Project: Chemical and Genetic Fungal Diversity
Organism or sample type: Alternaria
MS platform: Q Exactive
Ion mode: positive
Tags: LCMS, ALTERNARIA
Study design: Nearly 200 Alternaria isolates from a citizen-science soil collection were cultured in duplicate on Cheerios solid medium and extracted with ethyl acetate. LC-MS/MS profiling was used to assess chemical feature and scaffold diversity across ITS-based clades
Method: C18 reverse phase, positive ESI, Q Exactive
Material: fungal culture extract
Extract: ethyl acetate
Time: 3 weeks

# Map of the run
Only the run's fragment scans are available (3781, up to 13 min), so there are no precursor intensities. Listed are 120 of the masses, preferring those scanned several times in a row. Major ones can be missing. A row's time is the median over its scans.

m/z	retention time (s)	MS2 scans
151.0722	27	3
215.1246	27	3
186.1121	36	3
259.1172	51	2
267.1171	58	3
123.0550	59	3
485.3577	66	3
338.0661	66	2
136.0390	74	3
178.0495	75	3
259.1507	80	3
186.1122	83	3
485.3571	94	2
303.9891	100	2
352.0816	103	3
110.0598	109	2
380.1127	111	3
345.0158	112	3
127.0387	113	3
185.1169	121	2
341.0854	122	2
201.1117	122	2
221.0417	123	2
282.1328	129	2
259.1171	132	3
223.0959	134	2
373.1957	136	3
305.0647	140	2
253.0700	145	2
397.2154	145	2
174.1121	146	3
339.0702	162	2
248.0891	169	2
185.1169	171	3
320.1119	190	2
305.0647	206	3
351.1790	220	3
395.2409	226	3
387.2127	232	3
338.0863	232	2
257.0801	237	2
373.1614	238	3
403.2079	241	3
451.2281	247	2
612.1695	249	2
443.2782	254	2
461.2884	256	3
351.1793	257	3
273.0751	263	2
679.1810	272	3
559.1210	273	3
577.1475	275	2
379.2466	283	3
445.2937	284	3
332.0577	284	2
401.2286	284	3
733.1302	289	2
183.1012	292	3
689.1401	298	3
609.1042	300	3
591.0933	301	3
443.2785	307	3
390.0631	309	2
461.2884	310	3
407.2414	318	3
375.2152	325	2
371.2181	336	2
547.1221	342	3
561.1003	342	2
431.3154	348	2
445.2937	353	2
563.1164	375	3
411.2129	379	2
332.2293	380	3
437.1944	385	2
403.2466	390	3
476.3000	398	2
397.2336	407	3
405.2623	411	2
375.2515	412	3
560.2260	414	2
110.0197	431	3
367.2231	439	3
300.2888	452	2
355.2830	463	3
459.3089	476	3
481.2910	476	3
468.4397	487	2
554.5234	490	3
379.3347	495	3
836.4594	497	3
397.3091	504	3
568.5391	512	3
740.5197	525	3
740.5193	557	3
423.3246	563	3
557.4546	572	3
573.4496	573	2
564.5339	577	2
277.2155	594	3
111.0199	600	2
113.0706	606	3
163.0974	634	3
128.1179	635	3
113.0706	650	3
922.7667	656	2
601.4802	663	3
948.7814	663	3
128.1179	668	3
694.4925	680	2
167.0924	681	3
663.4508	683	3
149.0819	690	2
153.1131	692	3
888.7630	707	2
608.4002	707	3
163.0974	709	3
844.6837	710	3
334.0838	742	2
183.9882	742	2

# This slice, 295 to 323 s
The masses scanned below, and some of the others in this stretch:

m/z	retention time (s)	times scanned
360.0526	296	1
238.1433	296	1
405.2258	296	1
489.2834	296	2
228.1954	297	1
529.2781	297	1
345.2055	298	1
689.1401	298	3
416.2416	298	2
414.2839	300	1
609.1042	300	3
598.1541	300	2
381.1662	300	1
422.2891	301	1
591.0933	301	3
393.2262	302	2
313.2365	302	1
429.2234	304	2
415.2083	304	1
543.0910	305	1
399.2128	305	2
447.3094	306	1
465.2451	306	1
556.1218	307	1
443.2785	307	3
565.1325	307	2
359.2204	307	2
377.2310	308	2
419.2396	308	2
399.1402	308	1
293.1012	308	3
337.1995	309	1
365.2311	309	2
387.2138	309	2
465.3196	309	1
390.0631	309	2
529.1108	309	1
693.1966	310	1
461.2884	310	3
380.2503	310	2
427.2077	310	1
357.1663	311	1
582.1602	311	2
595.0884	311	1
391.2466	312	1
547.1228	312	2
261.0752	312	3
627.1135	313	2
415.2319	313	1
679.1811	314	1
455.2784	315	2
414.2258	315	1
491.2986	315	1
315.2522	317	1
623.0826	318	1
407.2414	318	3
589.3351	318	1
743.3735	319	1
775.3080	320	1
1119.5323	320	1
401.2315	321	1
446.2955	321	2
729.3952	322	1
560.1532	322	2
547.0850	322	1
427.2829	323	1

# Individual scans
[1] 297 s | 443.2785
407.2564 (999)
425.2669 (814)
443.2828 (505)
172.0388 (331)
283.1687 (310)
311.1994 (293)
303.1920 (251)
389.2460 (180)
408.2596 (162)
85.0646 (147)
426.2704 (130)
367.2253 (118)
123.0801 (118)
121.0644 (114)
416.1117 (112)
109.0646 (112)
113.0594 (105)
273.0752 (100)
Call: Losses from the precursor: 2 H2O to 407.2564, 3 H2O to 389.2460. Low-mass fragments fit 123.0801 C8H11O+, 121.0644 C8H9O+, 113.0594 C6H9O2+, 109.0646 C7H9O+, 85.0646 C5H9O+.

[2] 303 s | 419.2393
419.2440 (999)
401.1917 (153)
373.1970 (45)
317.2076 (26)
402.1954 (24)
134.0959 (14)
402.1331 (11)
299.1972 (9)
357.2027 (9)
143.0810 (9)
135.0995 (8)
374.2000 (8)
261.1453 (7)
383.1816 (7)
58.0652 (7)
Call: Losses from the precursor: C2H6O to 373.1970. Low-mass fragments fit 143.0810 C6H11N2O2+, 134.0959 C9H12N+.

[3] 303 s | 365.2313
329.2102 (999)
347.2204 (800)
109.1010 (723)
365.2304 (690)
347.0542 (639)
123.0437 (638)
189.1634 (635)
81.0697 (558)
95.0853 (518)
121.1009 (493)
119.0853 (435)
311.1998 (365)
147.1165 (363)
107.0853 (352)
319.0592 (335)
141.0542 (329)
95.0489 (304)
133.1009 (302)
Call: The ion is C21H33O5+. Estimated probability 1.00. Class: Prenol lipids.
Annotated peaks:
m/z 81.0697 C6H9+
m/z 95.0489 C6H7O+
m/z 95.0853 C7H11+
m/z 107.0853 C8H11+
m/z 109.1010 C8H13+
m/z 119.0853 C9H11+
m/z 123.0437 C7H7O2+
m/z 133.1009 C10H13+
m/z 141.0542 C7H9O3+
m/z 147.1165 C11H15+
m/z 189.1634 C14H21+
m/z 311.1998 C21H27O2+
m/z 329.2102 C21H29O3+
m/z 347.2204 C21H31O4+
m/z 365.2304 precursor

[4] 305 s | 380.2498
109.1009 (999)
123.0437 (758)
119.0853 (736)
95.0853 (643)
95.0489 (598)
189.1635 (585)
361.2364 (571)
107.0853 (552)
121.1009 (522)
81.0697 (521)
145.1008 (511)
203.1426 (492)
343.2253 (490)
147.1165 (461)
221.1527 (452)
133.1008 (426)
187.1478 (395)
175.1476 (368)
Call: The ion is C22H35O5+. What was isolated is the M+1 isotope of that ion. Estimated probability 0.92.

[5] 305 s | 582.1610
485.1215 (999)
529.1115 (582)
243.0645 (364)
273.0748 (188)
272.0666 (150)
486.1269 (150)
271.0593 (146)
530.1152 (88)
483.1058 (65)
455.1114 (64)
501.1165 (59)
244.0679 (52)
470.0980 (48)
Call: Ion C29H28NO12+, likely [M+NH4]+ of C29H24O12; structure open. Estimated probability 0.98.
Annotated peaks:
m/z 243.0645 C14H11O4+
m/z 271.0593 C15H11O5+
m/z 272.0666 C15H12O5+•
m/z 273.0748 C15H13O5+
m/z 455.1114 C27H19O7+
m/z 483.1058 C28H19O8+
m/z 485.1215 C28H21O8+
m/z 501.1165 C28H21O9+
m/z 529.1115 C29H21O10+

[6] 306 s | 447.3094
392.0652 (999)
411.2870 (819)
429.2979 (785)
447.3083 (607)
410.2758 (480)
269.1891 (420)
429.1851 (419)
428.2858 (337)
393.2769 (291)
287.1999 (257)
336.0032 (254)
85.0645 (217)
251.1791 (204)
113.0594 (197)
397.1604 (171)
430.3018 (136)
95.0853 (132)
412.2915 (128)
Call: The ion is C27H43O5+. Estimated probability 0.99. Class: Steroids and steroid derivatives.
Annotated peaks:
m/z 85.0645 C5H9O+
m/z 95.0853 C7H11+
m/z 113.0594 C6H9O2+
m/z 269.1891 C19H25O+
m/z 287.1999 C19H27O2+
m/z 393.2769 C27H37O2+
m/z 411.2870 C27H39O3+
m/z 429.2979 C27H41O4+
m/z 447.3083 precursor

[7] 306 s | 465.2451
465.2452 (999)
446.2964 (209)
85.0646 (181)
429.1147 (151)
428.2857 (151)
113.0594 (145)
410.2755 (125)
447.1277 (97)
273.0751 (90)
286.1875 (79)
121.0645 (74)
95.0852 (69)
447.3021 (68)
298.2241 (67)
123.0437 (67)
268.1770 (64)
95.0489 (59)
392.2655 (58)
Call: Low-mass fragments fit 123.0437 C7H7O2+, 121.0645 C8H9O+, 113.0594 C6H9O2+, 95.0852 C7H11+, 95.0489 C6H7O+, 85.0646 C5H9O+.

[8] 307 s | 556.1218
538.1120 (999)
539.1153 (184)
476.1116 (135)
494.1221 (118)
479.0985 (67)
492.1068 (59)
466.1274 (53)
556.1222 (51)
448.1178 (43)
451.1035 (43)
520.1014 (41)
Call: The ion is C30H22NO10+. Estimated probability 0.99.
Annotated peaks:
m/z 448.1178 C28H18NO5+
m/z 466.1274 C28H20NO6+
m/z 476.1116 C29H18NO6+
m/z 492.1068 C29H18NO7+
m/z 494.1221 C29H20NO7+
m/z 520.1014 C30H18NO8+
m/z 538.1120 C30H20NO9+
m/z 556.1222 precursor

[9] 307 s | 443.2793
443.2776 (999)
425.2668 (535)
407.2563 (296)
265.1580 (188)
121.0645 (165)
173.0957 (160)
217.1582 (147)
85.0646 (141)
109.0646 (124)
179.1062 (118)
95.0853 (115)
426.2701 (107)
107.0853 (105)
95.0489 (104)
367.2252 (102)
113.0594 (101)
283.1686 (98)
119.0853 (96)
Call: The ion is C27H39O5+. Estimated probability 1.00.
Annotated peaks:
m/z 85.0646 C5H9O+
m/z 95.0489 C6H7O+
m/z 95.0853 C7H11+
m/z 107.0853 C8H11+
m/z 109.0646 C7H9O+
m/z 113.0594 C6H9O2+
m/z 119.0853 C9H11+
m/z 121.0645 C8H9O+
m/z 173.0957 C12H13O+
m/z 179.1062 C11H15O2+
m/z 217.1582 C15H21O+
m/z 265.1580 C19H21O+
m/z 283.1686 C19H23O2+
m/z 367.2252 C24H31O3+
m/z 407.2563 C27H35O3+
m/z 425.2668 C27H37O4+
m/z 443.2776 precursor

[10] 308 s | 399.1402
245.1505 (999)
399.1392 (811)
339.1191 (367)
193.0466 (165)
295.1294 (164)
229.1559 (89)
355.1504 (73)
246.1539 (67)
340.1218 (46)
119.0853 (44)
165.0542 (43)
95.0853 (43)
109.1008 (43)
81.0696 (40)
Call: Ion C20H24NaO7+, likely [M+Na]+ of C20H24O7; structure open.

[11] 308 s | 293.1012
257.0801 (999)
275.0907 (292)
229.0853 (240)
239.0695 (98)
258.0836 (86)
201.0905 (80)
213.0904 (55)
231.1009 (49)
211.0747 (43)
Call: Level 2: Altenuene | C15H16O6 | [M+H]+ | COc1cc(O)c2c(c1)C1=CC(O)C(O)CC1(C)OC2=O No standard was run, so an isomer is possible.
Annotated peaks:
m/z 201.0905 C13H13O2+
m/z 211.0747 C14H11O2+
m/z 213.0904 C14H13O2+
m/z 229.0853 C14H13O3+
m/z 231.1009 C14H15O3+
m/z 239.0695 C15H11O3+
m/z 257.0801 C15H13O4+
m/z 275.0907 C15H15O5+

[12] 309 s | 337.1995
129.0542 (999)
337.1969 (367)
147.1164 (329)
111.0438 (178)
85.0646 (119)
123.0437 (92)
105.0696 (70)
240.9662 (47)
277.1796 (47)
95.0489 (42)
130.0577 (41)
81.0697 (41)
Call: Ion formula probably C19H29O5+. Estimated probability 0.77.
Annotated peaks:
m/z 81.0697 C6H9+
m/z 85.0646 C5H9O+
m/z 95.0489 C6H7O+
m/z 105.0696 C8H9+
m/z 111.0438 C6H7O2+
m/z 123.0437 C7H7O2+
m/z 129.0542 C6H9O3+
m/z 147.1164 C11H15+
m/z 277.1796 C17H25O3+
m/z 337.1969 precursor

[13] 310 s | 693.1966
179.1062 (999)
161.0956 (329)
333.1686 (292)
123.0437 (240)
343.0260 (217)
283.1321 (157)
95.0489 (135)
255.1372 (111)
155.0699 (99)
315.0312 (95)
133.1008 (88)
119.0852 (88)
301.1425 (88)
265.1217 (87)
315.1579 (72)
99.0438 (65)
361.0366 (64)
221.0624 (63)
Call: Low-mass fragments fit 155.0699 C8H11O3+, 133.1008 C10H13+, 123.0437 C7H7O2+, 119.0852 C9H11+, 99.0438 C5H7O2+, 95.0489 C6H7O+. Formula candidates: C30H38NaO17+, score 0.26.

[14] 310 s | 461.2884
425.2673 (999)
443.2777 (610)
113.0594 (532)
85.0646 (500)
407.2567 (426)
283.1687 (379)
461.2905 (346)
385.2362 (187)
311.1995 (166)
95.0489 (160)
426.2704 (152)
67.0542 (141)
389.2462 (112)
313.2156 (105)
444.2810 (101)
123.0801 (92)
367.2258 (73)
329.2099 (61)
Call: The ion is C27H41O6+. Estimated probability 1.00.
Annotated peaks:
m/z 67.0542 C5H7+
m/z 85.0646 C5H9O+
m/z 95.0489 C6H7O+
m/z 113.0594 C6H9O2+
m/z 123.0801 C8H11O+
m/z 283.1687 C19H23O2+
m/z 311.1995 C21H27O2+
m/z 313.2156 C21H29O2+
m/z 329.2099 C21H29O3+
m/z 367.2258 C24H31O3+
m/z 385.2362 C24H33O4+
m/z 389.2462 C27H33O2+
m/z 407.2567 C27H35O3+
m/z 425.2673 C27H37O4+
m/z 443.2777 C27H39O5+
m/z 461.2905 precursor

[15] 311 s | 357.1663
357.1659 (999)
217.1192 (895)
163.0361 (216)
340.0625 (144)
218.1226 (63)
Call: Ion C19H26NaO5+, likely [M+Na]+ of C19H26O5; structure open. Estimated probability 0.89.
Annotated peaks:
m/z 163.0361 C7H8NaO3+
m/z 217.1192 C12H18NaO2+
m/z 357.1659 precursor

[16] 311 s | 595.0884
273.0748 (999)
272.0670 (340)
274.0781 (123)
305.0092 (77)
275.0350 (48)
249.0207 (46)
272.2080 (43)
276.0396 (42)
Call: Ion formula probably C29H23O12S+. Estimated probability 0.60.
Annotated peaks:
m/z 249.0207 C12H9O4S+
m/z 272.0670 C15H12O5+•
m/z 273.0748 C15H13O5+

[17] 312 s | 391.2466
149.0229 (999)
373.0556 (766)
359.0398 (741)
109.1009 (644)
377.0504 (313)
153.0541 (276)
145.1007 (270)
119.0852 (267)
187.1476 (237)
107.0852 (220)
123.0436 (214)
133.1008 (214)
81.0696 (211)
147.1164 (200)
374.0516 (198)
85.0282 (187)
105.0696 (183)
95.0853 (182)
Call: Ion C23H35O5+, likely [M+H]+ of C23H34O5; structure open. Estimated probability 0.75. Class: Prenol lipids.
Annotated peaks:
m/z 81.0696 C6H9+
m/z 85.0282 C4H5O2+
m/z 95.0853 C7H11+
m/z 105.0696 C8H9+
m/z 107.0852 C8H11+
m/z 109.1009 C8H13+
m/z 119.0852 C9H11+
m/z 123.0436 C7H7O2+
m/z 133.1008 C10H13+
m/z 145.1007 C11H13+
m/z 147.1164 C11H15+
m/z 149.0229 C8H5O3+
m/z 153.0541 C8H9O3+
m/z 187.1476 C14H19+

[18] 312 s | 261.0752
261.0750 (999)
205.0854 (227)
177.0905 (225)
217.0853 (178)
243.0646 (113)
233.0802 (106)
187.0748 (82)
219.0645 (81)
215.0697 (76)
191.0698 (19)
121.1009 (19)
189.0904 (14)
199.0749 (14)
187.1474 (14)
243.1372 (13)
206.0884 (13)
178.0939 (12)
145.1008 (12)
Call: Ion C14H13O5+, likely [M+H]+ of C14H12O5; structure open. Estimated probability 0.76.
Annotated peaks:
m/z 145.1008 C11H13+
m/z 177.0905 C11H13O2+
m/z 187.0748 C12H11O2+
m/z 189.0904 C12H13O2+
m/z 191.0698 C11H11O3+
m/z 199.0749 C13H11O2+
m/z 205.0854 C12H13O3+
m/z 215.0697 C13H11O3+
m/z 217.0853 C13H13O3+
m/z 219.0645 C12H11O4+
m/z 233.0802 C13H13O4+
m/z 243.0646 C14H11O4+
m/z 261.0750 precursor

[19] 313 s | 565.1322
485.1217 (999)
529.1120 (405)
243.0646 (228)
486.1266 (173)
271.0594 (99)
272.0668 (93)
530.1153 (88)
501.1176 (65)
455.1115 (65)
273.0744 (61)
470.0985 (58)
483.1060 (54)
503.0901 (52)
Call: Appears at about the same time as scan 5, and the two masses fit one molecule, C29H24O12, as [M+NH4]+ there and [M+H]+ here. The ion is then C29H25O12+.
Possible structures for C29H24O12 [M+H]+ (probability):
COc1cc(O)c(C(=O)O)c(-c2c(C)cc(O)c(O)c2-c2c(O)c(O)cc(C)c2-c2cc(O)cc(O)c2C(=O)O)c1 (in silico) (0.13)
not listed (0.87)
Annotated peaks:
m/z 243.0646 C14H11O4+
m/z 271.0594 C15H11O5+
m/z 273.0744 C15H13O5+
m/z 455.1115 C27H19O7+
m/z 483.1060 C28H19O8+
m/z 485.1217 C28H21O8+
m/z 501.1176 C28H21O9+
m/z 529.1120 C29H21O10+

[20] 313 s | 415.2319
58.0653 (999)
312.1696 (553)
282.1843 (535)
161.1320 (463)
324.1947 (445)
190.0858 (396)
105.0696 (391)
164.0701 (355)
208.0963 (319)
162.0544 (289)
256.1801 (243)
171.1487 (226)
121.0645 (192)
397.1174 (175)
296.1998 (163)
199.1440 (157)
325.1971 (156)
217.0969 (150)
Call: Tentatively Tentoxin, CC(C)CC1NC(=O)C(C)N(C)C(=O)CNC(=O)C(=Cc2ccccc2)N(C)C1=O or a related isomer (C22H30N4O4, [M+H]+). This scan alone may not settle the call. Estimated probability 0.57.
Annotated peaks:
m/z 58.0653 C3H8N+
m/z 105.0696 C8H9+
m/z 121.0645 C8H9O+
m/z 161.1320 C12H17+
m/z 162.0544 C9H8NO2+
m/z 164.0701 C9H10NO2+
m/z 171.1487 C9H19N2O+
m/z 190.0858 C11H12NO2+
m/z 199.1440 C10H19N2O2+
m/z 208.0963 C11H14NO3+
m/z 217.0969 C12H13N2O2+
m/z 256.1801 C16H22N3+
m/z 282.1843 C19H24NO+
m/z 296.1998 C20H26NO+
m/z 312.1696 C18H22N3O2+
m/z 324.1947 C21H26NO2+

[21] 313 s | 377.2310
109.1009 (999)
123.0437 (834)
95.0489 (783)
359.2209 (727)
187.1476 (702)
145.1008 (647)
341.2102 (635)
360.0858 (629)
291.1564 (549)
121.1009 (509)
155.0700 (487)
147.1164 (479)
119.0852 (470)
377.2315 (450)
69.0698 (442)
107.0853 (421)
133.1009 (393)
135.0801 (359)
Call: The ion is C22H33O5+. Estimated probability 1.00.
Annotated peaks:
m/z 69.0698 C5H9+
m/z 95.0489 C6H7O+
m/z 107.0853 C8H11+
m/z 109.1009 C8H13+
m/z 119.0852 C9H11+
m/z 123.0437 C7H7O2+
m/z 133.1009 C10H13+
m/z 135.0801 C9H11O+
m/z 145.1008 C11H13+
m/z 147.1164 C11H15+
m/z 155.0700 C8H11O3+
m/z 187.1476 C14H19+
m/z 341.2102 C22H29O3+
m/z 359.2209 C22H31O4+
m/z 377.2315 precursor

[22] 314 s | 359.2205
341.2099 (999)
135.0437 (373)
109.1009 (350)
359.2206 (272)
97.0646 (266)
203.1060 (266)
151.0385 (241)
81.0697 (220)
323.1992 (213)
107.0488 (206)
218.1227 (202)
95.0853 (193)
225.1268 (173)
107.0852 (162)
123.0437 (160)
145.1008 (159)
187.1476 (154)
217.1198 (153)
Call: The ion is C22H31O4+. Estimated probability 1.00.
Annotated peaks:
m/z 81.0697 C6H9+
m/z 95.0853 C7H11+
m/z 97.0646 C6H9O+
m/z 107.0488 C7H7O+
m/z 107.0852 C8H11+
m/z 109.1009 C8H13+
m/z 123.0437 C7H7O2+
m/z 135.0437 C8H7O2+
m/z 145.1008 C11H13+
m/z 151.0385 C8H7O3+
m/z 187.1476 C14H19+
m/z 203.1060 C13H15O2+
m/z 225.1268 C16H17O+
m/z 323.1992 C22H27O2+
m/z 341.2099 C22H29O3+
m/z 359.2206 precursor

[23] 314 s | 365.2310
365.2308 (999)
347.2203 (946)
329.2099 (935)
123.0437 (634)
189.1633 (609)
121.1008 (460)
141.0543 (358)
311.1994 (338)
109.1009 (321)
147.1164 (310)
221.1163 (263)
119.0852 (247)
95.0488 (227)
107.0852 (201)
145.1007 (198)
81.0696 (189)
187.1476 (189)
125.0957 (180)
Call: The ion is C21H33O5+. Estimated probability 1.00.
Annotated peaks:
m/z 81.0696 C6H9+
m/z 95.0488 C6H7O+
m/z 107.0852 C8H11+
m/z 109.1009 C8H13+
m/z 119.0852 C9H11+
m/z 123.0437 C7H7O2+
m/z 125.0957 C8H13O+
m/z 141.0543 C7H9O3+
m/z 145.1007 C11H13+
m/z 147.1164 C11H15+
m/z 187.1476 C14H19+
m/z 189.1633 C14H21+
m/z 221.1163 C13H17O3+
m/z 311.1994 C21H27O2+
m/z 329.2099 C21H29O3+
m/z 347.2203 C21H31O4+
m/z 365.2308 precursor

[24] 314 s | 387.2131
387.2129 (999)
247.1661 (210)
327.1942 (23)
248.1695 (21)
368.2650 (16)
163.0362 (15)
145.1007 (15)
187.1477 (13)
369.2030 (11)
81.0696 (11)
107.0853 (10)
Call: Ion C21H32NaO5+, likely [M+Na]+ of C21H32O5; structure open. Estimated probability 0.94.
Annotated peaks:
m/z 81.0696 C6H9+
m/z 107.0853 C8H11+
m/z 145.1007 C11H13+
m/z 163.0362 C7H8NaO3+
m/z 187.1477 C14H19+
m/z 247.1661 C14H24NaO2+
m/z 327.1942 C21H27O3+
m/z 369.2030 C21H30NaO4+
m/z 387.2129 precursor

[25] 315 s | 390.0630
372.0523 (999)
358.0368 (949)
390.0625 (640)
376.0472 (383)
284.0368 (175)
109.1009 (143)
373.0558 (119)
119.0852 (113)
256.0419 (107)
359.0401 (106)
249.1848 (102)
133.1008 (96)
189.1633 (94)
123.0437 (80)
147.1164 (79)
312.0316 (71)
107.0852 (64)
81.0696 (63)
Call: Ion C18H16NO7S+, likely [M+H]+ of C18H15NO7S; structure open. Estimated probability 0.77.
Annotated peaks:
m/z 81.0696 C6H9+
m/z 107.0852 C8H11+
m/z 119.0852 C9H11+
m/z 123.0437 C7H7O2+
m/z 256.0419 C14H10NO2S+
m/z 284.0368 C15H10NO3S+
m/z 312.0316 C16H10NO4S+
m/z 358.0368 C17H12NO6S+
m/z 372.0523 C18H14NO6S+
m/z 376.0472 C17H14NO7S+
m/z 390.0625 precursor

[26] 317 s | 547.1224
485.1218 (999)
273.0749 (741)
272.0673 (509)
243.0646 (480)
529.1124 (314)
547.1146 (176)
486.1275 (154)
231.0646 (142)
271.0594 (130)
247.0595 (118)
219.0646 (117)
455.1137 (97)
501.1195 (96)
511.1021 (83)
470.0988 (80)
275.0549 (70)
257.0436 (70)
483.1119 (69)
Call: Elutes with scan 5, and together they fit one molecule, C29H24O12, as [M+NH4]+ there and [M+H-H2O]+ here. So this ion is probably C29H23O11+.
Annotated peaks:
m/z 219.0646 C12H11O4+
m/z 231.0646 C13H11O4+
m/z 243.0646 C14H11O4+
m/z 247.0595 C13H11O5+
m/z 257.0436 C14H9O5+
m/z 271.0594 C15H11O5+
m/z 272.0673 C15H12O5+•
m/z 273.0749 C15H13O5+
m/z 275.0549 C14H11O6+
m/z 485.1218 C28H21O8+
m/z 511.1021 C29H19O9+
m/z 529.1124 C29H21O10+

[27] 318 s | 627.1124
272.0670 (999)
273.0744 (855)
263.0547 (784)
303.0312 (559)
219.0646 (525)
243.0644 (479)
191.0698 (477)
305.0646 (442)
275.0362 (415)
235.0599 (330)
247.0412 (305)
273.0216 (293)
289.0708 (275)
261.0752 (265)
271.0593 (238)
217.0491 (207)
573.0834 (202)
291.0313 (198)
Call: Formula candidates: C21H27N2O20+, score 0.09.

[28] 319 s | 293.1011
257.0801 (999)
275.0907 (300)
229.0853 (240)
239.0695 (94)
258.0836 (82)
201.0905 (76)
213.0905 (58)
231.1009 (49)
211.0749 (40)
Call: Neutral formula C15H16O6 ([M+H]+); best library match Altenuene, SMILES COc1cc(O)c2c(c1)C1=CC(O)C(O)CC1(C)OC2=O.
Annotated peaks:
m/z 201.0905 C13H13O2+
m/z 211.0749 C14H11O2+
m/z 213.0905 C14H13O2+
m/z 229.0853 C14H13O3+
m/z 231.1009 C14H15O3+
m/z 239.0695 C15H11O3+
m/z 257.0801 C15H13O4+
m/z 275.0907 C15H15O5+

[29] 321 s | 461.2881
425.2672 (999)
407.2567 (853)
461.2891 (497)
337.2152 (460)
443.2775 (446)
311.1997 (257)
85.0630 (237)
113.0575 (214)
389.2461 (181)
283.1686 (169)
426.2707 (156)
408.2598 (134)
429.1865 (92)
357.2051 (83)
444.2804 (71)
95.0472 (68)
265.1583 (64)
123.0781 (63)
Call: Ion C27H41O6+, likely [M+H]+ of C27H40O6; structure open. Estimated probability 0.79. Class: Steroids and steroid derivatives.
Annotated peaks:
m/z 283.1686 C19H23O2+
m/z 311.1997 C21H27O2+
m/z 357.2051 C22H29O4+
m/z 389.2461 C27H33O2+
m/z 407.2567 C27H35O3+
m/z 425.2672 C27H37O4+
m/z 443.2775 C27H39O5+
m/z 461.2891 precursor

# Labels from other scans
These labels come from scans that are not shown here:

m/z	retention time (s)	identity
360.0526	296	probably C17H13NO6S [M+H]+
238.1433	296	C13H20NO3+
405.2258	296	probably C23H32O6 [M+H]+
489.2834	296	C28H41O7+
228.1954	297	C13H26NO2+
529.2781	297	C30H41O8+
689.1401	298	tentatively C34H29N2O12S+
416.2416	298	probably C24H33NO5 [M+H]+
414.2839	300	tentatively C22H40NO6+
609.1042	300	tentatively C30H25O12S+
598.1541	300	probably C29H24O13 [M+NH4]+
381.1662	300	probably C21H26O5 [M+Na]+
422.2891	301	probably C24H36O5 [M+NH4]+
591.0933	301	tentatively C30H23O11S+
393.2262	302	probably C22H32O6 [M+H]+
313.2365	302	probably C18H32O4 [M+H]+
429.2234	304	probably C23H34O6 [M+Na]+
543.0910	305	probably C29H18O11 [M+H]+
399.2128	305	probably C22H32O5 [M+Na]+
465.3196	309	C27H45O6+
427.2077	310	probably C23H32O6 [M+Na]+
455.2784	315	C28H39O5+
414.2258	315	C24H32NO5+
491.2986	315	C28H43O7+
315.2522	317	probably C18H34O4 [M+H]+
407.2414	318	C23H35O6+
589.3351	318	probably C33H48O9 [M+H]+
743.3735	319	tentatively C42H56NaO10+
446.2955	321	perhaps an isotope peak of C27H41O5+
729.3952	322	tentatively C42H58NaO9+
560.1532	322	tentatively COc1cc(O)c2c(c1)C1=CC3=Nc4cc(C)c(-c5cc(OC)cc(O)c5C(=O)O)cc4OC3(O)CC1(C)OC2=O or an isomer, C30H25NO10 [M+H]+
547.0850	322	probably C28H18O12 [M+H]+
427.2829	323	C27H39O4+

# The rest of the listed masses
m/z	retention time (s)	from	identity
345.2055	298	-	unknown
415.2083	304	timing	probably [M+Na]+ of the molecule that gives 393.2262 (C22H32O6)
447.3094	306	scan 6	C27H43O5+
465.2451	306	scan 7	unknown
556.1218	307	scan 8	C30H22NO10+
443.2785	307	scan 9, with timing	probably [M+H-H2O]+ of the molecule that gives 461.2884 (C27H40O6)
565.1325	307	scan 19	probably C29H24O12 [M+H]+
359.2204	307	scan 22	C22H31O4+
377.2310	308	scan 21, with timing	probably [M+H]+ of the molecule that gives 399.2128 (C22H32O5)
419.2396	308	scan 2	unknown
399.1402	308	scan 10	probably C20H24O7 [M+Na]+
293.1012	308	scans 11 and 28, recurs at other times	putatively Altenuene, C15H16O6 [M+H]+ (perhaps background, or a peak's tail)
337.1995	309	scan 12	tentatively C19H29O5+
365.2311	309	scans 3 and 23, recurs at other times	C21H33O5+ (perhaps background, or a peak's tail)
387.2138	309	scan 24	probably C21H32O5 [M+Na]+
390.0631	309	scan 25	probably C18H15NO7S [M+H]+
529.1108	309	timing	probably [M+H-2H2O]+ of the molecule that gives 565.1325 (C29H24O12)
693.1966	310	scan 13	unknown
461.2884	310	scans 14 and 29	probably C27H40O6 [M+H]+
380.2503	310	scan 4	perhaps an isotope peak of C22H35O5+
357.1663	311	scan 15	probably C19H26O5 [M+Na]+
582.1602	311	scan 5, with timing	probably [M+NH4]+ of the molecule that gives 565.1325 (C29H24O12)
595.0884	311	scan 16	tentatively C29H23O12S+
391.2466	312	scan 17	probably C23H34O5 [M+H]+
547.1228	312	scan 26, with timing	probably [M+H-H2O]+ of the molecule that gives 565.1325 (C29H24O12)
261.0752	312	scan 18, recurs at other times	probably C14H12O5 [M+H]+ (perhaps background, or a peak's tail)
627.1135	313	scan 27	unknown
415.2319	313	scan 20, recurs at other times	tentatively Tentoxin or an isomer, C22H30N4O4 [M+H]+ (perhaps background, or a peak's tail)
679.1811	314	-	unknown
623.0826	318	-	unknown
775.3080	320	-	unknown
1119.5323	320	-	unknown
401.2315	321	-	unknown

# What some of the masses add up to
- At 302 s, 2 masses probably come from one molecule, C22H32O6: 393.2262 [M+H]+ and 415.2083 [M+Na]+.
- At 305 s, 2 masses probably come from one molecule, C22H32O5: 399.2128 [M+Na]+ and 377.2310 [M+H]+.
- At 307 s, 4 masses probably come from one molecule, C29H24O12: 565.1325 [M+H]+, 582.1602 [M+NH4]+, 547.1228 [M+H-H2O]+ and 529.1108 [M+H-2H2O]+.
- At 310 s, 2 masses probably come from one molecule, C27H40O6: 461.2884 [M+H]+ and 443.2785 [M+H-H2O]+.